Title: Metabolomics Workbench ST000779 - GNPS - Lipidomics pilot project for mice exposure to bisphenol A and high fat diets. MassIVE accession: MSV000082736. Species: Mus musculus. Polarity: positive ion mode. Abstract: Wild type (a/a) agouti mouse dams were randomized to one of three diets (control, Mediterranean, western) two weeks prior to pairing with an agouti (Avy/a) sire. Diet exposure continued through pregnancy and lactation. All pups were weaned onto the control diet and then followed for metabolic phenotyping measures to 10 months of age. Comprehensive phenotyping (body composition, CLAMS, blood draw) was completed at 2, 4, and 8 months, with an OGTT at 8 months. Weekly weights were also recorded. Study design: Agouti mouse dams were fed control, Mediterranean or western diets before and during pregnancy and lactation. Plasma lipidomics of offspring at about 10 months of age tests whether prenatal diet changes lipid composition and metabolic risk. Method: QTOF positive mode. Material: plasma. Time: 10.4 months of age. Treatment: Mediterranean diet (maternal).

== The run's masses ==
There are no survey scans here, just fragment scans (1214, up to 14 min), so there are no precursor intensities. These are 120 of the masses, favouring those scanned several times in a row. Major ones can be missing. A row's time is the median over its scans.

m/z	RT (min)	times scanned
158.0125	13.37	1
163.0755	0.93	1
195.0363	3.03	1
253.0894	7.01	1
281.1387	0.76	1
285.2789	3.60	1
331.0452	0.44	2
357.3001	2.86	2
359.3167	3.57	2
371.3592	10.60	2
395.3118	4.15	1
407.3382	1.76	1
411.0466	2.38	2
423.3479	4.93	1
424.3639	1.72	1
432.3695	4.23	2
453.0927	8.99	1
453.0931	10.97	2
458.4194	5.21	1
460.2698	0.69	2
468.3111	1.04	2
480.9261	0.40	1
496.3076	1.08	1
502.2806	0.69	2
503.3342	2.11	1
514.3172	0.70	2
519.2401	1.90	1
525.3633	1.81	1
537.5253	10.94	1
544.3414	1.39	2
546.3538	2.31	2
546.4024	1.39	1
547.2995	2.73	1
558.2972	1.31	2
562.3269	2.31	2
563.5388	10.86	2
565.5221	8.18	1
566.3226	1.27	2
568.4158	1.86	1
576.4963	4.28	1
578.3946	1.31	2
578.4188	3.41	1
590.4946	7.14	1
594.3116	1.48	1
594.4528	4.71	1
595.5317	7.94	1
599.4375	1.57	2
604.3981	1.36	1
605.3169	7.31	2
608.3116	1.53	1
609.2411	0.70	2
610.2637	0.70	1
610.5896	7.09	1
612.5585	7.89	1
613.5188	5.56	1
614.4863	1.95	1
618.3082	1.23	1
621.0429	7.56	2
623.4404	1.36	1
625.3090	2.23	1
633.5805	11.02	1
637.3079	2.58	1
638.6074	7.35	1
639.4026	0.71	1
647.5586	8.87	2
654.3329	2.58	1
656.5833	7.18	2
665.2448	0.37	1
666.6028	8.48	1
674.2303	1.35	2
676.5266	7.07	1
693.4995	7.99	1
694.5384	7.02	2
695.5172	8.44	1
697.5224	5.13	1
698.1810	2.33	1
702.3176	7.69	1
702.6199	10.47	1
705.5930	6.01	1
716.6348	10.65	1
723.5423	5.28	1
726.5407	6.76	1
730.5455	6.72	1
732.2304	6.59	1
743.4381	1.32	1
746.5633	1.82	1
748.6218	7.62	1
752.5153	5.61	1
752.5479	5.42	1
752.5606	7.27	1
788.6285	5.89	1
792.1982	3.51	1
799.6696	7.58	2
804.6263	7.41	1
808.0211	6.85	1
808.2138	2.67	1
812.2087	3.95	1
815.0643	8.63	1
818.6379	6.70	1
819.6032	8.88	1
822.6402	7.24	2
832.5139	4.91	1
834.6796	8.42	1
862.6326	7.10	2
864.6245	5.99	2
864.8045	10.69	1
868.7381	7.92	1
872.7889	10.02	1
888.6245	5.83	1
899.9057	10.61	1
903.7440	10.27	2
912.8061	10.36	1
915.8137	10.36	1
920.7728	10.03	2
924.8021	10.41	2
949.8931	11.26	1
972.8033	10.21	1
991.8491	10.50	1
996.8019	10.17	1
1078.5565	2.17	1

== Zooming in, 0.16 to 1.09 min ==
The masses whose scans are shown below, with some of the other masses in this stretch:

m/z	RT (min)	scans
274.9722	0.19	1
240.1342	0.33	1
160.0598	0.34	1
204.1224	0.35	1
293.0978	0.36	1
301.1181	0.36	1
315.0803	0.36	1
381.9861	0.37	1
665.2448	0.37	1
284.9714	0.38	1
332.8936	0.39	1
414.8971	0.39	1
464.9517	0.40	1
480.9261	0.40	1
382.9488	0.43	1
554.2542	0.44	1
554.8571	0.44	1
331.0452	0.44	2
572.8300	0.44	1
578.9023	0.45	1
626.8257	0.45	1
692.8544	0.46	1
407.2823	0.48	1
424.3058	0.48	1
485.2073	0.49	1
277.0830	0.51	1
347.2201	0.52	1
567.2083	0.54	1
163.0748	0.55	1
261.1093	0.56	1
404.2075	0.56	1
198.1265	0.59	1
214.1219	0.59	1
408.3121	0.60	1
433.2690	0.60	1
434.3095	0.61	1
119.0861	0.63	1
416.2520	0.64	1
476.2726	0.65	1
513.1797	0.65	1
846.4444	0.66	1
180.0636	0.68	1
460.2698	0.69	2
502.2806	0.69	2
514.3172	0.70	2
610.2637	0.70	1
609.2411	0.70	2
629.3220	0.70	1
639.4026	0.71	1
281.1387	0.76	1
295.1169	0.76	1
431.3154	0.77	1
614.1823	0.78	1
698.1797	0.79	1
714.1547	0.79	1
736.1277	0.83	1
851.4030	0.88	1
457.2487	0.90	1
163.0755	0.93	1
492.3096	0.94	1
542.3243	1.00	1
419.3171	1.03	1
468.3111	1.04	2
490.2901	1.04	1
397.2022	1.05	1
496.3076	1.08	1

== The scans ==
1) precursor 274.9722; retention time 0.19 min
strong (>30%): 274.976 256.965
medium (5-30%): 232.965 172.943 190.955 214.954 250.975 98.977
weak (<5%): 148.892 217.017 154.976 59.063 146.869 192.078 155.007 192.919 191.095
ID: Likely inorganic or metal-containing ion.

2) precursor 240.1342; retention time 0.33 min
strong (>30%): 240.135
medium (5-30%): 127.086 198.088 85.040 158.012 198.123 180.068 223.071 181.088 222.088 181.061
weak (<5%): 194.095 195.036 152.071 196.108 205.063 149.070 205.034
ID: Precursor loses C2H2O to 198.123, C3H6 to 198.088, C3H9N to 181.061, C3H9NO2 to 149.070. Fragments with one fitting formula: 152.071 C8H10NO2+, 85.040 C3H5N2O+.

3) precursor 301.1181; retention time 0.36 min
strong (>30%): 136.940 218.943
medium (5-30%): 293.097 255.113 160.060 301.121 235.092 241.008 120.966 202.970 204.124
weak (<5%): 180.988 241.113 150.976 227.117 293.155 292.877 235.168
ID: Composition C16H17N2O4+; not identified further. A better scan would help confirm this. Some main peaks are unassigned, so the spectrum may be mixed.

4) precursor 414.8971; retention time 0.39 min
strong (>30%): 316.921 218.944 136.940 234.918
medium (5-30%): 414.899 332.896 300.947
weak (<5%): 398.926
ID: Likely inorganic or metal-containing ion.

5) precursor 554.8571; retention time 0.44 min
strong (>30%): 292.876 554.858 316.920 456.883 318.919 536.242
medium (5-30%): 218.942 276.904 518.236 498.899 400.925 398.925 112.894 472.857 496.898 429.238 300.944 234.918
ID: Likely inorganic or metal-containing ion.

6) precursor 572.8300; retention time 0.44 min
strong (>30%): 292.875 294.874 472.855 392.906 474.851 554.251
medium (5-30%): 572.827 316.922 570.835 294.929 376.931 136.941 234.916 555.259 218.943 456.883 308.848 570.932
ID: Likely inorganic or metal-containing ion.

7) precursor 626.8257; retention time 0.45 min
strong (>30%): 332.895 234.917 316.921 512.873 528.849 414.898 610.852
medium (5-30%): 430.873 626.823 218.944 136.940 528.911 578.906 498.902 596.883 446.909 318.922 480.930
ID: Likely inorganic or metal-containing ion.

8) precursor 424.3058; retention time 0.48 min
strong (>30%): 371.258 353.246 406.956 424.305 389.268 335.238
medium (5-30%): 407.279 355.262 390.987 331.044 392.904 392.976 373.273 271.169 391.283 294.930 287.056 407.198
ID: Tentatively 3-alpha-7-beta-12-keto, CC(CCC(=O)O)C1CCC2C3C(O)CC4CC(O)CCC4(C)C3CC(=O)C12C or a related isomer (C24H38O5, [M+NH4]+).

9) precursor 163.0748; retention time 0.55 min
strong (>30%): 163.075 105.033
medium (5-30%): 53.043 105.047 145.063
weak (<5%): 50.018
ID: Ion formula probably C10H11O2+. A better scan would help confirm this.
Ranked candidates for C10H10O2 [M+H]+:
Allyl benzoate, C=CCOC(=O)c1ccccc1 14%
2-(oxiran-2-yl)-1-phenylethanone, O=C(CC1CO1)c1ccccc1 5%
not listed 81%
Peak formulas, by exact mass:
m/z 105.033 C7H5O+ (loss of C3H6O)
m/z 163.075 C10H11O2+ (precursor)

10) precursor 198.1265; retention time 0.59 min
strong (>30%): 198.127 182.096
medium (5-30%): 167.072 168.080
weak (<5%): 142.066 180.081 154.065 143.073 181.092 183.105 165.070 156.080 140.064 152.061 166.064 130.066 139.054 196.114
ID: C14H16N+; most likely C14H15N as [M+H]+. No structure assigned.
Peak formulas, by exact mass:
m/z 142.066 C10H8N+ (loss of C4H8)
m/z 154.065 C11H8N+ (loss of C3H8)
m/z 182.096 C13H12N+ (loss of CH4)
m/z 198.127 C14H16N+ (precursor)

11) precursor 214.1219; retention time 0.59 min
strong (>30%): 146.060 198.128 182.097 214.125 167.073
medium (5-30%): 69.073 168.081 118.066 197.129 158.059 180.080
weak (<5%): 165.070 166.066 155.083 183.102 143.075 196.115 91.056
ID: Formula candidates: C14H16NO+, score 0.89. Top candidate: [M+H]+ of C14H15NO. Assuming C14H16NO+: assigned ions: 182.097 C13H12N+, 168.081 C12H10N+, 166.066 C12H8N+, 165.070 C13H9+, 146.060 C9H8NO+, 118.066 C8H8N+. Precursor loses C5H8 to 146.060.

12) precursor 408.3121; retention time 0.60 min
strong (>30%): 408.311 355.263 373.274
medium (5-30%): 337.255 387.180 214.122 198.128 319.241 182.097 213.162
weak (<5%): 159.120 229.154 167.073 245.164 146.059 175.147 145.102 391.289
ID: C24H42NO4+; most likely C24H38O4 as [M+NH4]+. No structure assigned. Class: Steroids and steroid derivatives.
Ranked candidates for C24H38O4 [M+NH4]+:
12alpha-hydroxy-3-oxo-5beta-cholan-24-oate, CC(CCC(=O)O)C1CCC2C3CCC4CC(=O)CCC4(C)C3CC(O)C12C 28%
7alpha-hydroxy-3-oxo-5beta-cholan-24-oate, CC(CCC(=O)O)C1CCC2C3C(O)CC4CC(=O)CCC4(C)C3CCC12C 21%
CC(CCC(=O)O)C1CCC2C3CC(=O)C4CC(O)CCC4(C)C3CCC12C 3%
not listed 48%
Peak formulas, by exact mass:
m/z 145.102 C11H13+
m/z 175.147 C13H19+
m/z 182.097 C13H12N+
m/z 198.128 C14H16N+
m/z 214.122 C14H16NO+
m/z 337.255 C24H33O+
m/z 355.263 C24H35O2+ (loss of 2 H2O + NH3)
m/z 373.274 C24H37O3+ (loss of H2O + NH3)
m/z 408.311 C24H42NO4+ (precursor)

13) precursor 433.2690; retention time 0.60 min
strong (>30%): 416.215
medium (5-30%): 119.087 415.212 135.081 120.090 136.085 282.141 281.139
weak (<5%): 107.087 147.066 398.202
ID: Fragments with one fitting formula: 135.081 C9H11O+, 119.087 C9H11+.

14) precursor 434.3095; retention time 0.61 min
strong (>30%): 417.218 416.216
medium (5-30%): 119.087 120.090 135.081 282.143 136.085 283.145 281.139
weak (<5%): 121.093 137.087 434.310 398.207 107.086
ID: Fragments with one fitting formula: 135.081 C9H11O+, 119.087 C9H11+.

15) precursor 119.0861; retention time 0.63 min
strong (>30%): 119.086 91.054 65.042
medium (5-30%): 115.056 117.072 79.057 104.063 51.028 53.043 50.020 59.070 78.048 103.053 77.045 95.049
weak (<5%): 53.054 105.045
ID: Ion formula probably C9H11+. A better scan would help confirm this.

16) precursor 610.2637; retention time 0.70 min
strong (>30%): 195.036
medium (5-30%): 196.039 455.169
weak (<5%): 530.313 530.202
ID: Formula candidates: C26H45NO13P+, score 0.57. Top candidate: [M+H]+ of C26H44NO13P.

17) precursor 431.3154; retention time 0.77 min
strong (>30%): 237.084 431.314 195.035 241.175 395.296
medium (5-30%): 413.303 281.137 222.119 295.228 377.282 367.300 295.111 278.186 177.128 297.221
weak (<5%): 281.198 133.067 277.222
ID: Ion formula probably C27H43O4+. Some main peaks are unassigned, so the spectrum may be mixed.

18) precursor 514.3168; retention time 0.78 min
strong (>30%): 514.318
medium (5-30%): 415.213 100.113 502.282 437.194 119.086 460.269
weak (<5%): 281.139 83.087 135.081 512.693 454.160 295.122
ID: Fragments with one fitting formula: 119.086 C9H11+, 100.113 C6H14N+.

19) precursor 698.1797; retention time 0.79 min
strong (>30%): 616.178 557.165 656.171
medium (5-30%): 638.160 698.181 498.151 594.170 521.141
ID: Precursor loses C2H2O to 656.171, C2H4O2 to 638.160.

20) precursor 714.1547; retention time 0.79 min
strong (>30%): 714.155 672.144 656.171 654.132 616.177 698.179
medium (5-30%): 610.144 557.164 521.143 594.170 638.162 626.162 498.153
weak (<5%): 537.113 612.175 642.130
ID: Precursor loses C2H2O to 672.144, C2H4O2 to 654.132, H3PO4 to 616.177.

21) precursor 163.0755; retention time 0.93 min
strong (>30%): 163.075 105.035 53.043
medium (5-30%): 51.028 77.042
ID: C10H11O2+; most likely C10H10O2 as [M+H]+. No structure assigned. A better scan would help confirm this.
Ranked candidates for C10H10O2 [M+H]+:
Benzoylacetone, CC(=O)CC(=O)c1ccccc1 17%
cyclopropyl benzoate, O=C(OC1CC1)c1ccccc1 11%
5-hex-2-ynylidenefuran-2-one, CCCC#CC=C1C=CC(=O)O1 5%
Allyl benzoate, C=CCOC(=O)c1ccccc1 4%
prop-1-en-2-yl benzoate, C=C(C)OC(=O)c1ccccc1 4%
not listed 59%
Peak formulas, by exact mass:
m/z 105.035 C7H5O+ (loss of C3H6O)
m/z 163.075 C10H11O2+ (precursor)

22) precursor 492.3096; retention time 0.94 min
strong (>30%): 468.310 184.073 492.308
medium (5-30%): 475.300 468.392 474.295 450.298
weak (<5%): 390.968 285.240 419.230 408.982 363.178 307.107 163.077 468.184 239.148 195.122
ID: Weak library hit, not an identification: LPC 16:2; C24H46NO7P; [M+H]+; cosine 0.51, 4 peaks.

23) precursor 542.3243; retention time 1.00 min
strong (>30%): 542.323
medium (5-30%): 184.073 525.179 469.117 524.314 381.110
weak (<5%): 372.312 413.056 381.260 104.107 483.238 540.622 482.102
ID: Fragments are those of a lysophosphatidylcholine. Mass fits LPC 20:5, C28H48NO7P, as [M+H]+.
Peak formulas, by exact mass:
m/z 104.107 C5H14NO+
m/z 184.073 C5H15NO4P+
m/z 372.312 C21H42NO4+
m/z 524.314 C28H47NO6P+ (loss of H2O)
m/z 542.323 C28H49NO7P+ (precursor)

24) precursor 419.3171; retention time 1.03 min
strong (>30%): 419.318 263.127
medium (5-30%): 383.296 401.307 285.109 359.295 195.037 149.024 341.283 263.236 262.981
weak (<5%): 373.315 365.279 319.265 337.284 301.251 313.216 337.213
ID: Composition C26H43O4+; not identified further.
Peak formulas, by exact mass:
m/z 149.024 C8H5O3+
m/z 263.127 C15H19O4+
m/z 263.236 C18H31O+
m/z 319.265 C21H35O2+
m/z 341.283 C24H37O+ (loss of C2H6O3)
m/z 359.295 C24H39O2+ (loss of C2H4O2)
m/z 383.296 C26H39O2+ (loss of 2 H2O)
m/z 401.307 C26H41O3+ (loss of H2O)
m/z 419.318 C26H43O4+ (precursor)

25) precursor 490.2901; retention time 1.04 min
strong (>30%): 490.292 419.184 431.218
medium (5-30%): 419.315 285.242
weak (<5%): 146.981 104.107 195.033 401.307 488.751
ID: Ion formula probably C22H46NNaO7P+.

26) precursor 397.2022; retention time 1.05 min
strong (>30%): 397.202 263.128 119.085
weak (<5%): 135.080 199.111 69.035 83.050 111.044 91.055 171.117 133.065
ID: Composition C24H29O5+; not identified further.
Ranked candidates for C24H30O6 [M+H-H2O]+:
Dimethyldibenzylidene sorbitol, Cc1ccc(C2OC3COC(c4ccc(C)c(C)c4)OC3C(C(O)CO)O2)cc1C 21%
Cc1ccc(C)c(C2OC3COC(c4cc(C)ccc4C)OC3C(C(O)CO)O2)c1 4%
not listed 75%
Peak formulas, by exact mass:
m/z 119.085 C9H11+
m/z 135.080 C9H11O+
m/z 263.128 C15H19O4+
m/z 397.202 C24H29O5+ (precursor)

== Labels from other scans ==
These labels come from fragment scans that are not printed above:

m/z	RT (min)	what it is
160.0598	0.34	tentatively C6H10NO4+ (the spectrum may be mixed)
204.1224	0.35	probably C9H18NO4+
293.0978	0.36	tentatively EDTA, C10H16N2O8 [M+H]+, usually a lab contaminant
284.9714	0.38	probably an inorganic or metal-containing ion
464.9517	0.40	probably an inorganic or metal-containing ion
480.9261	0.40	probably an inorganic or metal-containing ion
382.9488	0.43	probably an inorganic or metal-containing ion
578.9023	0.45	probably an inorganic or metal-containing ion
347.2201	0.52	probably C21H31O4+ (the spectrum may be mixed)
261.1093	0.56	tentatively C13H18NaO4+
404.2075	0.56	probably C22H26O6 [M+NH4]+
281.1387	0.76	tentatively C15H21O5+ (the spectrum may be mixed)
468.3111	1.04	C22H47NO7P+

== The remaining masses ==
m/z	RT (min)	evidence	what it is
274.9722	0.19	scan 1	probably an inorganic or metal-containing ion
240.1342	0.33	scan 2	unassigned
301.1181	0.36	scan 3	probably C16H17N2O4+ (the spectrum may be mixed)
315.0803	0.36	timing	probably [M+Na]+ of the molecule that gives 293.0978 (tentatively EDTA), usually a lab contaminant
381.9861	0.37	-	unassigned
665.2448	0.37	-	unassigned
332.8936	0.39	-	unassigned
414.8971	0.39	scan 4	probably an inorganic or metal-containing ion
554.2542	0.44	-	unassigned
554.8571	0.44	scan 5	probably an inorganic or metal-containing ion
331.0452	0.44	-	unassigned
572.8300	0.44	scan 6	probably an inorganic or metal-containing ion
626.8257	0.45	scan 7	probably an inorganic or metal-containing ion
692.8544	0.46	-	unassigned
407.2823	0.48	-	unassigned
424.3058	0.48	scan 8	tentatively 3-alpha-7-beta-12-keto or an isomer, C24H38O5 [M+NH4]+
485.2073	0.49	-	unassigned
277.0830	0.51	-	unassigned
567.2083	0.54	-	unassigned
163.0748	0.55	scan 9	tentatively C10H11O2+
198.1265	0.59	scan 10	probably C14H15N [M+H]+
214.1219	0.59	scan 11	unassigned
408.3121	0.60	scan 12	probably C24H38O4 [M+NH4]+
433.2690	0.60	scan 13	unassigned
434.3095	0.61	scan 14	unassigned
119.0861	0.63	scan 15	tentatively C9H11+
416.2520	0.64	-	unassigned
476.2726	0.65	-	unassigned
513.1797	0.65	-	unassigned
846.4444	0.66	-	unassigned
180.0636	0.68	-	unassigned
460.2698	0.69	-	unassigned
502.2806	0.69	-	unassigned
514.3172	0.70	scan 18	unassigned
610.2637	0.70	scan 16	unassigned
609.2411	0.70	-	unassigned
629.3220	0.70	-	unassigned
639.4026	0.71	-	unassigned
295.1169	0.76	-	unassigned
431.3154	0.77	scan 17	tentatively C27H43O4+ (the spectrum may be mixed)
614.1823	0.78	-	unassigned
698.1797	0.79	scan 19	unassigned
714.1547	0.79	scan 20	unassigned
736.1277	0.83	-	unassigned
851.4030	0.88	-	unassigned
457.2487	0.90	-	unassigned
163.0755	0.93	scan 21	probably C10H10O2 [M+H]+
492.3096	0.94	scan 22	unassigned
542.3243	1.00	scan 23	LPC 20:5, C28H48NO7P [M+H]+
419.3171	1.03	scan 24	C26H43O4+
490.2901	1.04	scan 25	tentatively C22H46NNaO7P+
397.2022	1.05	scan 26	C24H29O5+
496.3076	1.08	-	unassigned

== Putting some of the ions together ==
- At 0.36 min, 2 masses probably come from one molecule, tentatively EDTA (C10H16N2O8), usually a lab contaminant: 293.0978 [M+H]+ and 315.0803 [M+Na]+.